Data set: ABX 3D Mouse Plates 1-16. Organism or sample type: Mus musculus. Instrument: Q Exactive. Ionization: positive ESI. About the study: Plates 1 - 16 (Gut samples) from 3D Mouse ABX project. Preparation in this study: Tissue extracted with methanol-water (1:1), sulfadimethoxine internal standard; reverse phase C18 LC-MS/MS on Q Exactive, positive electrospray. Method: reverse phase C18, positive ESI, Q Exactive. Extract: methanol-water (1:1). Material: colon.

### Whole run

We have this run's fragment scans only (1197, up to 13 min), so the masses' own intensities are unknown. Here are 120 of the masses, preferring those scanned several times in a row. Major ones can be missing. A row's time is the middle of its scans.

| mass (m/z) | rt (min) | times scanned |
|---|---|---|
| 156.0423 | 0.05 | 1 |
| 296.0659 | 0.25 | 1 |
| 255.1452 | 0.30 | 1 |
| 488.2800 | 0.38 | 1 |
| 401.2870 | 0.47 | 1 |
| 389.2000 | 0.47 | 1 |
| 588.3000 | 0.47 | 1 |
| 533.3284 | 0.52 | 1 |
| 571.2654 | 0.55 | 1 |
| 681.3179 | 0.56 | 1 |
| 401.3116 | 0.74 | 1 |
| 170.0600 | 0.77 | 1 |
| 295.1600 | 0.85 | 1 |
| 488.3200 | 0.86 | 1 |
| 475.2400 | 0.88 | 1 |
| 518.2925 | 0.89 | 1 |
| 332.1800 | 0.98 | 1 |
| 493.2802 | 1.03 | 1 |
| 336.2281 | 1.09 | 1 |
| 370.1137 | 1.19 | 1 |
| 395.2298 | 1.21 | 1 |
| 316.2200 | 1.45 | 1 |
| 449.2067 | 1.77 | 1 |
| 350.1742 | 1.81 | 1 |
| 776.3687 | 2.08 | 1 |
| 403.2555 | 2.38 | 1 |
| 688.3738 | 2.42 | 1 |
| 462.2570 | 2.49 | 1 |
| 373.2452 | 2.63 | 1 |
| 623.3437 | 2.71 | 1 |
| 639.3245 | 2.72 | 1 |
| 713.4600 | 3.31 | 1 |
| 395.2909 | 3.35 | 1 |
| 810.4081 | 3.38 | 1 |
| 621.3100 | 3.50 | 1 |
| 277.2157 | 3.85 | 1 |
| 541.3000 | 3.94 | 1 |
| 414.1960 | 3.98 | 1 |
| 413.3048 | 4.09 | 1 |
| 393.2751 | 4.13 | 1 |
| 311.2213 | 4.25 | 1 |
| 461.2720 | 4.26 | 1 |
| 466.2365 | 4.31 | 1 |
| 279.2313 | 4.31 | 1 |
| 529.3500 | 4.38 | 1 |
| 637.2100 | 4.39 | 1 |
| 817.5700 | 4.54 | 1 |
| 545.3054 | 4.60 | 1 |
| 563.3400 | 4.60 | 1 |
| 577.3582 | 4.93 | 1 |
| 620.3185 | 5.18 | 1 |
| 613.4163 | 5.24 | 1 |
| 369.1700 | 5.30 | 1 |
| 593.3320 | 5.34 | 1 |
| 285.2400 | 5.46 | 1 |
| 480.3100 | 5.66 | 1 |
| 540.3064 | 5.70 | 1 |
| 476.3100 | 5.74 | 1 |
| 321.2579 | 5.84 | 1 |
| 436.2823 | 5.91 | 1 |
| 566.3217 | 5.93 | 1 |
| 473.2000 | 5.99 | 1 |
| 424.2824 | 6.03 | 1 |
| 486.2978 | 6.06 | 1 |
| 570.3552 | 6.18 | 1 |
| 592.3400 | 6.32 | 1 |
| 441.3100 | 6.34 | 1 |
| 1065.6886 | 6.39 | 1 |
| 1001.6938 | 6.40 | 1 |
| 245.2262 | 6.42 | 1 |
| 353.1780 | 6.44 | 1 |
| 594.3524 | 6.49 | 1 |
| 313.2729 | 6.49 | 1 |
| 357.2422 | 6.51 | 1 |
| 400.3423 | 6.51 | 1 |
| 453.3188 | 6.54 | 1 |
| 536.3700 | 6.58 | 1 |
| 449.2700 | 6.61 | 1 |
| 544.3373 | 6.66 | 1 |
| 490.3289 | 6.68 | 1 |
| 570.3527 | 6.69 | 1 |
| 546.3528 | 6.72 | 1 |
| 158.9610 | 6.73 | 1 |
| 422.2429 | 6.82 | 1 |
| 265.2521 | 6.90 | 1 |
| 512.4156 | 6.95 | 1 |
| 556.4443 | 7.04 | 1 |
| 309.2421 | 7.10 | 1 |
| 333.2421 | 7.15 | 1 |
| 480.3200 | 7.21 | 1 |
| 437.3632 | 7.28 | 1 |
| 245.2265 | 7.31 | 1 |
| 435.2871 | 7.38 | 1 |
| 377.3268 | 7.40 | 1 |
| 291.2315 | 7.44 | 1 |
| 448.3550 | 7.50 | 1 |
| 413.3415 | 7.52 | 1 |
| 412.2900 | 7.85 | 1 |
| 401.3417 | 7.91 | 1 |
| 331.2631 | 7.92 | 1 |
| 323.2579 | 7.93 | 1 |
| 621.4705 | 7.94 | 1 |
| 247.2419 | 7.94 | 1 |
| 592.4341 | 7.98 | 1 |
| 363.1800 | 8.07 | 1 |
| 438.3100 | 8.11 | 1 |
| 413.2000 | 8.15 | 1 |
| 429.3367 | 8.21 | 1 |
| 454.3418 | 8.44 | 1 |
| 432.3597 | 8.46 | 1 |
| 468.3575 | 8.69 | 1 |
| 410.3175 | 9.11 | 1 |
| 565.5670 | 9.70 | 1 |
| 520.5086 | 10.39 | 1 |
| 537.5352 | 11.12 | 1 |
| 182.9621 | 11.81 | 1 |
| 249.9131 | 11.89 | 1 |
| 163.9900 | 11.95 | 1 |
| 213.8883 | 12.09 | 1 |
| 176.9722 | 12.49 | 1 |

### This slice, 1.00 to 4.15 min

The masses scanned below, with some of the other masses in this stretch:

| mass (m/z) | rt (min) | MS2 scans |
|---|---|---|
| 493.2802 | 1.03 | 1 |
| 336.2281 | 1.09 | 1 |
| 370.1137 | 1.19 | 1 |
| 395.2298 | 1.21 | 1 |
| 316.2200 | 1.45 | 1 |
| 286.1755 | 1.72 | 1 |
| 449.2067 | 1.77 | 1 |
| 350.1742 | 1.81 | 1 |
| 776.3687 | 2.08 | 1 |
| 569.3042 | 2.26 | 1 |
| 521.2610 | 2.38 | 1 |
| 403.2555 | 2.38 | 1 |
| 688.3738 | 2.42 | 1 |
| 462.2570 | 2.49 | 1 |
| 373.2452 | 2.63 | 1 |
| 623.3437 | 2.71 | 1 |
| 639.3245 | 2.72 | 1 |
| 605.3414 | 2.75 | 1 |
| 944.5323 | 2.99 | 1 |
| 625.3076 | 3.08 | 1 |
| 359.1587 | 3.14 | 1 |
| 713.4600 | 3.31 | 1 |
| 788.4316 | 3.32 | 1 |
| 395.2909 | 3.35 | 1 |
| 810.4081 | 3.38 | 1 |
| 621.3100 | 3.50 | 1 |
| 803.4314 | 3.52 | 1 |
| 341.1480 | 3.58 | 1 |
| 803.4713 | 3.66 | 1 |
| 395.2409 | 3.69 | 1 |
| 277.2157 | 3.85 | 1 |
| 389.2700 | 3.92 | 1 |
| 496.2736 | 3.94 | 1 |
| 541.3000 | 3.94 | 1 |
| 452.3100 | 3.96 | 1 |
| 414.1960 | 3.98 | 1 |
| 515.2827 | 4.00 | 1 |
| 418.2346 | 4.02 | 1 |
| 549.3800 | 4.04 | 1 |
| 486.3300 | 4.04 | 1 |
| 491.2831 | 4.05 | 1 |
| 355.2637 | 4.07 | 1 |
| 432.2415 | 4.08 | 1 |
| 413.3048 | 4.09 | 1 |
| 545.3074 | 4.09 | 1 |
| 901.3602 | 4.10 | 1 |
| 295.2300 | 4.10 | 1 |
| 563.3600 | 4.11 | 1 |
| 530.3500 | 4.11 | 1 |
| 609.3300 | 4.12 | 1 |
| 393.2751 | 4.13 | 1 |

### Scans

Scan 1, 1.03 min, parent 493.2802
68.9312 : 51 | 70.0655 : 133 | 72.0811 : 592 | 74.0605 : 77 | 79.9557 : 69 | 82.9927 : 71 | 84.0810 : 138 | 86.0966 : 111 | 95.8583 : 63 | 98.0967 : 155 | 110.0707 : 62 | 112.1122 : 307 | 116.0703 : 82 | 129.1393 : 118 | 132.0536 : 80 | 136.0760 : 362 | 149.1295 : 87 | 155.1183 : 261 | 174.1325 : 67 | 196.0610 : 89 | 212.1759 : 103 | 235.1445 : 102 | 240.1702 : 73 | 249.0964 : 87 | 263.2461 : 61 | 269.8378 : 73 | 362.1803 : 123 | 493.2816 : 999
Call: Tentative composition C28H37N4O4+. The call may need more than this one scan.
Ranked candidates for C28H36N4O4 [M+H]+:
- O=C1C2c3cc(ccc3OC2c2ccc(O)cc2)C2CC(O)=NCCCN1CCCCNCCCN2, p=0.22
- O=C1CC2NCCCNCCCCN(CCCN1)C(=O)C=Cc1ccc(O)c(c1)Oc1ccc2cc1, p=0.05
- O=C1CC2NCCCNCCCCN(CCCN1)C(=O)C1c3c(cccc32)OC1c1ccc(O)cc1, p=0.03
- other, p=0.70
Peaks:
- m/z 70.0655 C4H8N+
- m/z 72.0811 C4H10N+
- m/z 74.0605 C3H8NO+
- m/z 84.0810 C5H10N+
- m/z 86.0966 C5H12N+
- m/z 98.0967 C6H12N+
- m/z 110.0707 C5H8N3+
- m/z 112.1122 C7H14N+
- m/z 116.0703 C5H10NO2+
- m/z 129.1393 C7H17N2+
- m/z 136.0760 C8H10NO+
- m/z 149.1295 C6H17N2O2+
- m/z 155.1183 C8H15N2O+
- m/z 196.0610 C9H10NO4+
- m/z 212.1759 C11H22N3O+
- m/z 235.1445 C13H19N2O2+
- m/z 240.1702 C12H22N3O2+
- m/z 493.2816 C28H37N4O4+ (precursor)

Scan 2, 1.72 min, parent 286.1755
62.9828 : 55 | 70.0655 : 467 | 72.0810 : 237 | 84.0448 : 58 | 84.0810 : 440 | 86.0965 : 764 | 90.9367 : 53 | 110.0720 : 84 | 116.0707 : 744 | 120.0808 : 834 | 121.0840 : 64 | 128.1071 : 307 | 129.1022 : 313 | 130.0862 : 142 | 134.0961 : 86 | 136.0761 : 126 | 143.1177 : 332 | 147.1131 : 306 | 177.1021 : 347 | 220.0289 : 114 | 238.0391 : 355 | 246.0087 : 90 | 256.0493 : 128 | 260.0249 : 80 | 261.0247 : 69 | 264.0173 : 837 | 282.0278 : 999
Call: Likely formula C13H23N3O4 ([M+H]+, ion C13H24N3O4+).
Ranked candidates for C13H23N3O4 [M+H]+:
- Gly-Ile-Pro, CCC(C)C(NC(=O)CN)C(=O)N1CCCC1C(=O)O, p=0.33
- CC(C)CC(N)C(=O)NCC(=O)N1CCCC1C(=O)O, p=0.04
- Gly-Leu-Pro, CC(C)CC(NC(=O)CN)C(=O)N1CCCC1C(=O)O, p=0.04
- other, p=0.59
Peaks:
- m/z 70.0655 C4H8N+
- m/z 72.0810 C4H10N+
- m/z 84.0448 C4H6NO+
- m/z 84.0810 C5H10N+
- m/z 86.0965 C5H12N+
- m/z 110.0720 C5H8N3+ (C8H16O4 lost)
- m/z 116.0707 C5H10NO2+ (C8H14N2O2 lost)
- m/z 120.0808 C8H10N+ (C5H14N2O4 lost)
- m/z 128.1071 C7H14NO+ (C6H10N2O3 lost)
- m/z 129.1022 C6H13N2O+ (C7H11NO3 lost)
- m/z 130.0862 C6H12NO2+ (C7H12N2O2 lost)
- m/z 134.0961 C9H12N+ (C4H12N2O4 lost)
- m/z 136.0761 C8H10NO+ (C5H14N2O3 lost)
- m/z 143.1177 C7H15N2O+ (C6H9NO3 lost)
- m/z 147.1131 C6H15N2O2+ (C7H9NO2 lost)
- m/z 177.1021 C10H13N2O+

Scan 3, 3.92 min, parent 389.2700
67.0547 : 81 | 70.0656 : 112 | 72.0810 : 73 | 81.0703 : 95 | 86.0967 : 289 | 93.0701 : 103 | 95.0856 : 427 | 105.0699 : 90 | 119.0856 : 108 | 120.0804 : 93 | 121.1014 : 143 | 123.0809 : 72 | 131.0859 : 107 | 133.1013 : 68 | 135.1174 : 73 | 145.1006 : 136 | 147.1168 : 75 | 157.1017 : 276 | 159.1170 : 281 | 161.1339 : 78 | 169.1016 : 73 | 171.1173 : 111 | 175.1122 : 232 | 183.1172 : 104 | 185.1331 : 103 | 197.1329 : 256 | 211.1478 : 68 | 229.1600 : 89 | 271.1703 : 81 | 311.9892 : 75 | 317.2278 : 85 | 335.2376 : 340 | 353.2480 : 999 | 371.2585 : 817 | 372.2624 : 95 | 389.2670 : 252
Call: Precursor loses 3 H2O to 335.2376. Fragments with one fitting formula: 171.1173 C13H15+, 169.1016 C13H13+, 159.1170 C12H15+, 157.1017 C12H13+, 147.1168 C11H15+, 135.1174 C10H15+, 133.1013 C10H13+, 131.0859 C10H11+, 123.0809 C8H11O+, 121.1014 C9H13+, 120.0804 C8H10N+, 119.0856 C9H11+, 105.0699 C8H9+, 95.0856 C7H11+, 93.0701 C7H9+, 86.0967 C5H12N+, 81.0703 C6H9+, 72.0810 C4H10N+, 70.0656 C4H8N+, 67.0547 C5H7+. Possible markers: 86.0967 (leucine or isoleucine immonium). No confident formula. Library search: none.

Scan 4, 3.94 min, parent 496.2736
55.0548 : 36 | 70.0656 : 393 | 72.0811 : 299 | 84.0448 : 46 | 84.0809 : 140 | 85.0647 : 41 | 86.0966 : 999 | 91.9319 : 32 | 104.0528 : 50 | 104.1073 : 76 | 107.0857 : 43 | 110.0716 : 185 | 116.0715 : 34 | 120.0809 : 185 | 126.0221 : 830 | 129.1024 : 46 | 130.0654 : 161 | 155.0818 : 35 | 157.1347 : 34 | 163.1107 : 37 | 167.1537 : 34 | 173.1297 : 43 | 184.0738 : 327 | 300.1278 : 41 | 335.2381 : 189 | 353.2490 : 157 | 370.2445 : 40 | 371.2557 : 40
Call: Formula C24H35F2N5O4 ([M+H]+), rings plus double bonds: 9. No structure assigned.
Peaks:
- m/z 70.0656 C4H8N+
- m/z 72.0811 C4H10N+
- m/z 84.0448 C4H6NO+
- m/z 84.0809 C5H10N+
- m/z 85.0647 C5H9O+
- m/z 86.0966 C5H12N+
- m/z 104.1073 C5H14NO+
- m/z 107.0857 C8H11+
- m/z 120.0809 C8H10N+
- m/z 129.1024 C6H13N2O+
- m/z 130.0654 C9H8N+
- m/z 173.1297 C8H17N2O2+
- m/z 300.1278 C12H16F2N5O2+ (C12H20O2 lost)
- m/z 335.2381 C21H32FO2+ (C3H4FN5O2 lost)
- m/z 370.2445 C17H32N5O4+ (C7H4F2 lost)

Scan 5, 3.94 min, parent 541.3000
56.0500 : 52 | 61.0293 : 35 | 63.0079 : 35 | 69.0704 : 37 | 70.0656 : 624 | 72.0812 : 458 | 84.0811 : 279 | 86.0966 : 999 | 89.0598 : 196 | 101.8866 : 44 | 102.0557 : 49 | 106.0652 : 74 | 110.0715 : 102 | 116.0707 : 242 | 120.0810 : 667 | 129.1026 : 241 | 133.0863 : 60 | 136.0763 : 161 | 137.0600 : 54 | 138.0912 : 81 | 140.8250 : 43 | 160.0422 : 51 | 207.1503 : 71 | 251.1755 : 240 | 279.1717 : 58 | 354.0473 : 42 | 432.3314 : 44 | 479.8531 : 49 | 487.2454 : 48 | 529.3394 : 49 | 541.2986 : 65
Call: Tentative composition C29H41N4O6+. This scan alone may not settle the call.
Peaks:
- m/z 56.0500 C3H6N+
- m/z 70.0656 C4H8N+
- m/z 72.0812 C4H10N+
- m/z 84.0811 C5H10N+
- m/z 86.0966 C5H12N+
- m/z 102.0557 C4H8NO2+
- m/z 106.0652 C7H8N+
- m/z 110.0715 C5H8N3+
- m/z 116.0707 C5H10NO2+
- m/z 120.0810 C8H10N+
- m/z 129.1026 C6H13N2O+
- m/z 136.0763 C8H10NO+
- m/z 137.0600 C8H9O2+
- m/z 138.0912 C8H12NO+
- m/z 207.1503 C12H19N2O+
- m/z 251.1755 C14H23N2O2+
- m/z 279.1717 C15H23N2O3+
- m/z 541.2986 C29H41N4O6+ (precursor)

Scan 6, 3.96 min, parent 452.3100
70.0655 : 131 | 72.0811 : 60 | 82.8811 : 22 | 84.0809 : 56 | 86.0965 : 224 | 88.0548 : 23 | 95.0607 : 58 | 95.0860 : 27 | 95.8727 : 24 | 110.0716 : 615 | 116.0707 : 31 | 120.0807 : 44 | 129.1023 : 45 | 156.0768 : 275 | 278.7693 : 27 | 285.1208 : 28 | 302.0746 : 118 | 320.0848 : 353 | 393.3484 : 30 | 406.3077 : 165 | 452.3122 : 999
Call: Tentative composition C24H42N3O5+.
Ranked candidates for C24H41N3O5 [M+H]+:
- O=C(O)CCCCCCCCCCCCCCCCC(=O)NC(Cc1cnc[nH]1)C(=O)O (in silico), p=0.21
- other, p=0.79
Peaks:
- m/z 70.0655 C4H8N+
- m/z 72.0811 C4H10N+
- m/z 84.0809 C5H10N+
- m/z 86.0965 C5H12N+
- m/z 95.0607 C5H7N2+
- m/z 95.0860 C7H11+
- m/z 110.0716 C5H8N3+
- m/z 116.0707 C5H10NO2+
- m/z 120.0807 C8H10N+
- m/z 129.1023 C6H13N2O+
- m/z 156.0768 C6H10N3O2+
- m/z 406.3077 C23H40N3O3+ (CH2O2 lost)
- m/z 452.3122 C24H42N3O5+ (precursor)

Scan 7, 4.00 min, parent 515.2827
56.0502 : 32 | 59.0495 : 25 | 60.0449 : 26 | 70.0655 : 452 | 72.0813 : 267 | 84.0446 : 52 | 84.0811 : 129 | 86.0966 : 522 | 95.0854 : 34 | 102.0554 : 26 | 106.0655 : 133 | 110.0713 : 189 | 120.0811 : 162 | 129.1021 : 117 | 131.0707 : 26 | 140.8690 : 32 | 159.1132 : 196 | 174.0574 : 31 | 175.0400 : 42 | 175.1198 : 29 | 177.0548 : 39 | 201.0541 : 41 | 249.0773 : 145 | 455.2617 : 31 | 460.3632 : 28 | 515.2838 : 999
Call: Fragments with one fitting formula: 159.1132 C7H15N2O2+, 129.1021 C6H13N2O+, 120.0811 C8H10N+, 110.0713 C5H8N3+, 106.0655 C7H8N+, 102.0554 C4H8NO2+, 95.0854 C7H11+, 86.0966 C5H12N+, 84.0811 C5H10N+, 84.0446 C4H6NO+, 72.0813 C4H10N+, 70.0655 C4H8N+, 60.0449 C2H6NO+, 56.0502 C3H6N+. Possible markers: 120.0811 (phenylalanine immonium), 110.0713 (histidine immonium), 86.0966 (leucine or isoleucine immonium). Ranked ion formulas (unconfirmed): C22H39N6O8+, score 0.18. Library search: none.

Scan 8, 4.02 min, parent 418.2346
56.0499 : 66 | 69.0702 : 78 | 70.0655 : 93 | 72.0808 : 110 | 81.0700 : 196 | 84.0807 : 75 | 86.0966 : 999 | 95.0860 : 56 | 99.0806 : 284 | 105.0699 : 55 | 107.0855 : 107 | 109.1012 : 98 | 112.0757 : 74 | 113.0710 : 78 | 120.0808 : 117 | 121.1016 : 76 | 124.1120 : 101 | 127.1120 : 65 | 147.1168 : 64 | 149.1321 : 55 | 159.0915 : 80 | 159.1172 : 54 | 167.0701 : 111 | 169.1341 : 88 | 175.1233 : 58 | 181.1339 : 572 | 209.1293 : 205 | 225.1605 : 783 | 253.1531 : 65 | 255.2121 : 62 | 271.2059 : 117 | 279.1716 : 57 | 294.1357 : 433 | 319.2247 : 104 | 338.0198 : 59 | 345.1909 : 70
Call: Fragments with one fitting formula: 169.1341 C9H17N2O+, 159.1172 C12H15+, 159.0915 C10H11N2+, 149.1321 C11H17+, 147.1168 C11H15+, 127.1120 C8H15O+, 124.1120 C8H14N+, 121.1016 C9H13+, 120.0808 C8H10N+, 113.0710 C5H9N2O+, 112.0757 C6H10NO+, 109.1012 C8H13+, 107.0855 C8H11+, 105.0699 C8H9+, 99.0806 C6H11O+, 95.0860 C7H11+, 86.0966 C5H12N+, 84.0807 C5H10N+, 81.0700 C6H9+, 72.0808 C4H10N+, 70.0655 C4H8N+, 69.0702 C5H9+, 56.0499 C3H6N+. Possible markers: 86.0966 (leucine or isoleucine immonium). No confident formula. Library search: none.

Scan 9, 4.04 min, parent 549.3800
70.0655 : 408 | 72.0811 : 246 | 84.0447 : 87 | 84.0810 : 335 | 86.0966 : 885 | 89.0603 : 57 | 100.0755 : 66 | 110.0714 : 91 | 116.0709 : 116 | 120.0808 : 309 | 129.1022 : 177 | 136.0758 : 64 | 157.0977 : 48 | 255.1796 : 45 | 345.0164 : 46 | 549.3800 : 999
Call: Fragments with one fitting formula: 157.0977 C7H13N2O2+, 136.0758 C8H10NO+, 129.1022 C6H13N2O+, 120.0808 C8H10N+, 116.0709 C5H10NO2+, 110.0714 C5H8N3+, 100.0755 C5H10NO+, 89.0603 C4H9O2+, 86.0966 C5H12N+, 84.0810 C5H10N+, 84.0447 C4H6NO+, 72.0811 C4H10N+, 70.0655 C4H8N+. Possible markers: 120.0808 (phenylalanine immonium), 86.0966 (leucine or isoleucine immonium), 84.0810 (lysine or pipecolate immonium). Ranked ion formulas (unconfirmed): C33H49N4O3+, score 0.24. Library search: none.

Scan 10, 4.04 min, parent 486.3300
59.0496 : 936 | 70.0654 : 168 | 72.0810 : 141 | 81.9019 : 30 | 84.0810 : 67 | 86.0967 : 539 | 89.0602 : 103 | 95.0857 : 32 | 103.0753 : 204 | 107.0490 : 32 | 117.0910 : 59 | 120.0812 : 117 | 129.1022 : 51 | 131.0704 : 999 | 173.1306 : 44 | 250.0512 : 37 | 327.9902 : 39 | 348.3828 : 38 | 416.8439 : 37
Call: Fragments with one fitting formula: 131.0704 C6H11O3+, 129.1022 C6H13N2O+, 120.0812 C8H10N+, 117.0910 C6H13O2+, 103.0753 C5H11O2+, 89.0602 C4H9O2+, 86.0967 C5H12N+, 84.0810 C5H10N+, 72.0810 C4H10N+, 70.0654 C4H8N+, 59.0496 C3H7O+. Possible markers: 86.0967 (leucine or isoleucine immonium), 70.0654 (proline immonium). Ranked ion formulas (unconfirmed): C26H45N3NaO4+, score 0.11. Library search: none.

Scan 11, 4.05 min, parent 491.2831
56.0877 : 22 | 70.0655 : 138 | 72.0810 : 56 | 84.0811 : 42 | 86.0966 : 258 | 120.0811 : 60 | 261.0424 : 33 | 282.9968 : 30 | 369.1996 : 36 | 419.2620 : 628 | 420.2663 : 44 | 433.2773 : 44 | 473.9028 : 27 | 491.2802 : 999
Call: Fragments with one fitting formula: 120.0811 C8H10N+, 86.0966 C5H12N+, 84.0811 C5H10N+, 72.0810 C4H10N+, 70.0655 C4H8N+. Possible markers: 86.0966 (leucine or isoleucine immonium), 70.0655 (proline immonium). No confident formula. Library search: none.

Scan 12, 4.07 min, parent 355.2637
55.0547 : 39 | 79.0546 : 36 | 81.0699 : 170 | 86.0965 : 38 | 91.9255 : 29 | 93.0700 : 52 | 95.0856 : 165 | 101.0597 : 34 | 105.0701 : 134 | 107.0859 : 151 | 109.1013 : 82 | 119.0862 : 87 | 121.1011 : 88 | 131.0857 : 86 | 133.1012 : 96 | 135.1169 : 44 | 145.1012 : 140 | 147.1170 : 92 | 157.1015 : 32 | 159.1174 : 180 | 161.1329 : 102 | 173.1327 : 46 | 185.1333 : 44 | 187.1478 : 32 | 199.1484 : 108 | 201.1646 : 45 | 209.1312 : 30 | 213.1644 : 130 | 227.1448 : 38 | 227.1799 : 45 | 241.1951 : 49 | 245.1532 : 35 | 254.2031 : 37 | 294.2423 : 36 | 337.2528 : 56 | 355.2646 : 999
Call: Precursor loses H2O to 337.2528. Fragments with one fitting formula: 173.1327 C13H17+, 161.1329 C12H17+, 159.1174 C12H15+, 157.1015 C12H13+, 147.1170 C11H15+, 145.1012 C11H13+, 135.1169 C10H15+, 133.1012 C10H13+, 131.0857 C10H11+, 121.1011 C9H13+, 119.0862 C9H11+, 109.1013 C8H13+, 107.0859 C8H11+, 105.0701 C8H9+, 101.0597 C5H9O2+, 95.0856 C7H11+, 93.0700 C7H9+, 86.0965 C5H12N+, 81.0699 C6H9+, 79.0546 C6H7+, 55.0547 C4H7+. Possible markers: 86.0965 (leucine or isoleucine immonium). No confident formula. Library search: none.

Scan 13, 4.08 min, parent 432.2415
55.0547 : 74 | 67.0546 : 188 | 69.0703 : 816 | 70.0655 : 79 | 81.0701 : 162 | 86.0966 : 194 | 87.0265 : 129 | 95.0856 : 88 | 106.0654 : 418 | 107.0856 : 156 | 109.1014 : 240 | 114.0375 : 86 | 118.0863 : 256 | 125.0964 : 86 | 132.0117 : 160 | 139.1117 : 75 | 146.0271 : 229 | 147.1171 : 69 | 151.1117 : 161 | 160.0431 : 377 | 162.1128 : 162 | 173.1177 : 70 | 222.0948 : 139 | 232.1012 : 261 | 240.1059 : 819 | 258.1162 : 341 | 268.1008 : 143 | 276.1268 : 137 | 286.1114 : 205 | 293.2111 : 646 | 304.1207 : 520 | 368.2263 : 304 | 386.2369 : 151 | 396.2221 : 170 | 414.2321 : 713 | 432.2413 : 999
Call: Likely formula C21H37NO6S ([M+H]+, ion C21H38NO6S+).
Peaks:
- m/z 55.0547 C4H7+
- m/z 67.0546 C5H7+
- m/z 69.0703 C5H9+
- m/z 70.0655 C4H8N+
- m/z 81.0701 C6H9+
- m/z 86.0966 C5H12N+
- m/z 87.0265 C4H7S+
- m/z 95.0856 C7H11+
- m/z 106.0654 C7H8N+
- m/z 107.0856 C8H11+
- m/z 109.1014 C8H13+
- m/z 114.0375 C5H8NS+
- m/z 118.0863 C5H12NO2+
- m/z 125.0964 C8H13O+
- m/z 132.0117 C4H6NO2S+
- m/z 139.1117 C9H15O+
- m/z 146.0271 C5H8NO2S+
- m/z 147.1171 C11H15+
- m/z 151.1117 C10H15O+
- m/z 160.0431 C6H10NO2S+
- m/z 162.1128 C7H16NO3+
- m/z 173.1177 C9H17O3+
- m/z 222.0948 C12H16NOS+
- m/z 232.1012 C10H18NO3S+
- m/z 240.1059 C12H18NO2S+ (C9H20O4 lost)
- m/z 258.1162 C12H20NO3S+ (C9H18O3 lost)
- m/z 276.1268 C12H22NO4S+ (C9H16O2 lost)
- m/z 286.1114 C13H20NO4S+ (C8H18O2 lost)
- m/z 293.2111 C18H29O3+ (C3H9NO3S lost)
- m/z 304.1207 C13H22NO5S+ (C8H16O lost)
- m/z 368.2263 C20H34NO3S+ (CH2O2 + H2O lost)
- m/z 386.2369 C20H36NO4S+ (CH2O2 lost)
- m/z 396.2221 C21H34NO4S+ (2 H2O lost)
- m/z 414.2321 C21H36NO5S+ (H2O lost)
- m/z 432.2413 C21H38NO6S+ (precursor)

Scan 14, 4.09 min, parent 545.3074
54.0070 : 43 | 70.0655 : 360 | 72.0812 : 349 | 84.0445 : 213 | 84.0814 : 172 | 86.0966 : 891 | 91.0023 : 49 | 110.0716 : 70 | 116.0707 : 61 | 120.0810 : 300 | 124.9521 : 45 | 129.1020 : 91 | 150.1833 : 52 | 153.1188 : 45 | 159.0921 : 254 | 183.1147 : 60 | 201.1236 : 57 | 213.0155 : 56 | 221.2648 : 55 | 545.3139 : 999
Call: Fragments with one fitting formula: 159.0921 C10H11N2+, 129.1020 C6H13N2O+, 120.0810 C8H10N+, 116.0707 C5H10NO2+, 110.0716 C5H8N3+, 86.0966 C5H12N+, 84.0814 C5H10N+, 84.0445 C4H6NO+, 72.0812 C4H10N+, 70.0655 C4H8N+. Possible markers: 159.0921 (tryptophan immonium), 120.0810 (phenylalanine immonium), 86.0966 (leucine or isoleucine immonium). No confident formula. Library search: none.

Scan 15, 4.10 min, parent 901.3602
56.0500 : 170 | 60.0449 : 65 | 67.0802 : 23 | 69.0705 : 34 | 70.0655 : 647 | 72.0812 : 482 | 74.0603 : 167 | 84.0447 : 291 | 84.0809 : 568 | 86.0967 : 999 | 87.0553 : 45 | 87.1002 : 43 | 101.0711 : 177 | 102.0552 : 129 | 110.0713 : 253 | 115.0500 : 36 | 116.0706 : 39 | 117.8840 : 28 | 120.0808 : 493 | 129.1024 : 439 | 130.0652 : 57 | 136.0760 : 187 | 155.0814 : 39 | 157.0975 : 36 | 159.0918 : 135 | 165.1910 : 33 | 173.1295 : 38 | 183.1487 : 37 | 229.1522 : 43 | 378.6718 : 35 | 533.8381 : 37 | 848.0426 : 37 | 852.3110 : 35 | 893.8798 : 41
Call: Fragments with one fitting formula: 159.0918 C10H11N2+, 136.0760 C8H10NO+, 130.0652 C9H8N+, 129.1024 C6H13N2O+, 120.0808 C8H10N+, 110.0713 C5H8N3+, 102.0552 C4H8NO2+, 101.0711 C4H9N2O+, 86.0967 C5H12N+, 84.0809 C5H10N+, 84.0447 C4H6NO+, 74.0603 C3H8NO+, 72.0812 C4H10N+, 70.0655 C4H8N+, 60.0449 C2H6NO+, 56.0500 C3H6N+. Possible markers: 136.0760 (tyrosine immonium), 120.0808 (phenylalanine immonium), 110.0713 (histidine immonium). No confident formula. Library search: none.

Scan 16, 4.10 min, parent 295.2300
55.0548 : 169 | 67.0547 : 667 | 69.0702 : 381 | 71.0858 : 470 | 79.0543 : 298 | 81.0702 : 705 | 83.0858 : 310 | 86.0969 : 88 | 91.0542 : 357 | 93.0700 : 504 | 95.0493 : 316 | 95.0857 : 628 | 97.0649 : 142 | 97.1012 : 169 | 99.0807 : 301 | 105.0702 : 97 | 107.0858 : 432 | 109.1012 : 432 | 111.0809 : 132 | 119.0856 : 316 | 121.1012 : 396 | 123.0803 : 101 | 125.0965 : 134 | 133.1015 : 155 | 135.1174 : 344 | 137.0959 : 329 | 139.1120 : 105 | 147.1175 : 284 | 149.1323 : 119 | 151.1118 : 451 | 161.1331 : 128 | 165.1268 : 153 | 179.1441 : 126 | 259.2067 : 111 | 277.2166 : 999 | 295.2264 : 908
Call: Fragments with one fitting formula: 95.0857 C7H11+, 95.0493 C6H7O+, 93.0700 C7H9+, 91.0542 C7H7+, 86.0969 C5H12N+, 83.0858 C6H11+, 81.0702 C6H9+, 79.0543 C6H7+, 71.0858 C5H11+, 69.0702 C5H9+, 67.0547 C5H7+, 55.0548 C4H7+. Possible markers: 91.0542 (benzyl or tropylium). No confident formula. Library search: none.

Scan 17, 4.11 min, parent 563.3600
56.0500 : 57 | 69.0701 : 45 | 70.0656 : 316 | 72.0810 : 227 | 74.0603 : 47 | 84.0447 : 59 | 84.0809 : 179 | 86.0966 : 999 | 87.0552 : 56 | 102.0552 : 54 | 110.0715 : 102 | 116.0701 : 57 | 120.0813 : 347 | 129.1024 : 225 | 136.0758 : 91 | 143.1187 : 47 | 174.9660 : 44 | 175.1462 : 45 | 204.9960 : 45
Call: Fragments with one fitting formula: 136.0758 C8H10NO+, 129.1024 C6H13N2O+, 120.0813 C8H10N+, 116.0701 C5H10NO2+, 110.0715 C5H8N3+, 102.0552 C4H8NO2+, 87.0552 C3H7N2O+, 86.0966 C5H12N+, 84.0809 C5H10N+, 84.0447 C4H6NO+, 72.0810 C4H10N+, 70.0656 C4H8N+, 56.0500 C3H6N+. Possible markers: 120.0813 (phenylalanine immonium), 86.0966 (leucine or isoleucine immonium), 84.0809 (lysine or pipecolate immonium). No confident formula. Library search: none.

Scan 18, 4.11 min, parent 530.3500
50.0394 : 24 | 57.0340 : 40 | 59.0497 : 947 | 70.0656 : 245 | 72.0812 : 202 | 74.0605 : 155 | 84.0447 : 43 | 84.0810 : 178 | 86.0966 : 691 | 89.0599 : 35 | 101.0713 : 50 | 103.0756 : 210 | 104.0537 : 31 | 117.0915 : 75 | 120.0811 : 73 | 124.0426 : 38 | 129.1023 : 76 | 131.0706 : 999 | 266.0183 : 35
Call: Fragments with one fitting formula: 131.0706 C6H11O3+, 129.1023 C6H13N2O+, 120.0811 C8H10N+, 117.0915 C6H13O2+, 103.0756 C5H11O2+, 86.0966 C5H12N+, 84.0810 C5H10N+, 74.0605 C3H8NO+, 72.0812 C4H10N+, 70.0656 C4H8N+, 59.0497 C3H7O+. Possible markers: 86.0966 (leucine or isoleucine immonium), 84.0810 (lysine or pipecolate immonium), 70.0656 (proline immonium). Ranked ion formulas (unconfirmed): C28H52NO6S+, score 0.24. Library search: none.

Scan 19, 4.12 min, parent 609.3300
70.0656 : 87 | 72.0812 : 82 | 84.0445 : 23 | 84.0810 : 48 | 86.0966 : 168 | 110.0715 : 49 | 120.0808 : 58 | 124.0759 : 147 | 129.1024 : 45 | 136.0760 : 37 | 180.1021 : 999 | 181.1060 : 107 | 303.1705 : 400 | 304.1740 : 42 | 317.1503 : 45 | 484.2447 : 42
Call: Tentative composition C33H45N4O7+.
Peaks:
- m/z 70.0656 C4H8N+
- m/z 72.0812 C4H10N+
- m/z 84.0810 C5H10N+
- m/z 86.0966 C5H12N+
- m/z 110.0715 C5H8N3+
- m/z 120.0808 C8H10N+
- m/z 124.0759 C7H10NO+
- m/z 129.1024 C6H13N2O+
- m/z 180.1021 C10H14NO2+
- m/z 303.1705 C17H23N2O3+
- m/z 317.1503 C17H21N2O4+
- m/z 484.2447 C26H34N3O6+ (C7H11NO lost)

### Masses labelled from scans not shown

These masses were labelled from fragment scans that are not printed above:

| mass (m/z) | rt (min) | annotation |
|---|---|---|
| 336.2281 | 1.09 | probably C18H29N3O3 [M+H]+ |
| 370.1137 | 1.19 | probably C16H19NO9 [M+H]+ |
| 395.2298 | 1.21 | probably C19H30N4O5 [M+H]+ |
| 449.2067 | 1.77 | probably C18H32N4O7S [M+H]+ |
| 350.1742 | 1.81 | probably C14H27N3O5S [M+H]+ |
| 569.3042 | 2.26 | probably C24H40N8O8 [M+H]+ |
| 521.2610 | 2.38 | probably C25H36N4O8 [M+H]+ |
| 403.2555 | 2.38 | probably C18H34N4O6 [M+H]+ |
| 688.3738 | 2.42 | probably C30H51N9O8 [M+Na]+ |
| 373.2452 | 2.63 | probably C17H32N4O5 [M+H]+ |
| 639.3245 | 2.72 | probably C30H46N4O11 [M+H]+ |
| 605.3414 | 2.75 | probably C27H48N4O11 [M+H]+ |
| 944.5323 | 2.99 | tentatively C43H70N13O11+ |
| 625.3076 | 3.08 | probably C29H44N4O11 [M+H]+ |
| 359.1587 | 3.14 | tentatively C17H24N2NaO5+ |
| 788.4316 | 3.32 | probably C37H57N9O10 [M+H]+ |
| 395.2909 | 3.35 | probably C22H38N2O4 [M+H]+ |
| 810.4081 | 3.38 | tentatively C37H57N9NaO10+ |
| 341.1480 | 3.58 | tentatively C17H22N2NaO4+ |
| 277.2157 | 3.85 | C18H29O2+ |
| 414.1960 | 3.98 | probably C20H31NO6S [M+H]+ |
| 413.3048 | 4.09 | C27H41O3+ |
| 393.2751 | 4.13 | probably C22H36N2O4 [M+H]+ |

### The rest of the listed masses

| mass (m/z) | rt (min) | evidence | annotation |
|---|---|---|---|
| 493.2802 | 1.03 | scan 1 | tentatively C28H37N4O4+ |
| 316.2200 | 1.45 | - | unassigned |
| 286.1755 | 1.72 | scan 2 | probably C13H23N3O4 [M+H]+ |
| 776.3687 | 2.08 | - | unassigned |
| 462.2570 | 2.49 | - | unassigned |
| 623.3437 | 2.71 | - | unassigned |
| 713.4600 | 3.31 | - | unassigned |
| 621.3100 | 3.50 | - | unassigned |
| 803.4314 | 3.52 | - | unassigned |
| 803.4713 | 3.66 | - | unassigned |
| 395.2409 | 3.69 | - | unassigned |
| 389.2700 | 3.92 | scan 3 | unassigned |
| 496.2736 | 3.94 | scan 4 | probably C24H35F2N5O4 [M+H]+ |
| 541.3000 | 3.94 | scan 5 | tentatively C29H41N4O6+ |
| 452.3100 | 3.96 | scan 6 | tentatively C24H42N3O5+ |
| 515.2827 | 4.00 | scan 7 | unassigned |
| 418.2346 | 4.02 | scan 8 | unassigned |
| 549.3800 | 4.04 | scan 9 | unassigned |
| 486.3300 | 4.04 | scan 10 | unassigned |
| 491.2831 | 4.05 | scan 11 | unassigned |
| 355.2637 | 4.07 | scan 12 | unassigned |
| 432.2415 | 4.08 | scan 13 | probably C21H37NO6S [M+H]+ |
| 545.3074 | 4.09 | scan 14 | unassigned |
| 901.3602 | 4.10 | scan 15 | unassigned |
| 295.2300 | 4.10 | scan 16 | unassigned |
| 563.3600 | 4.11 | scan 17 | unassigned |
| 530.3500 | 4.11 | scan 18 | unassigned |
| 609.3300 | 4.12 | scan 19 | tentatively C33H45N4O7+ |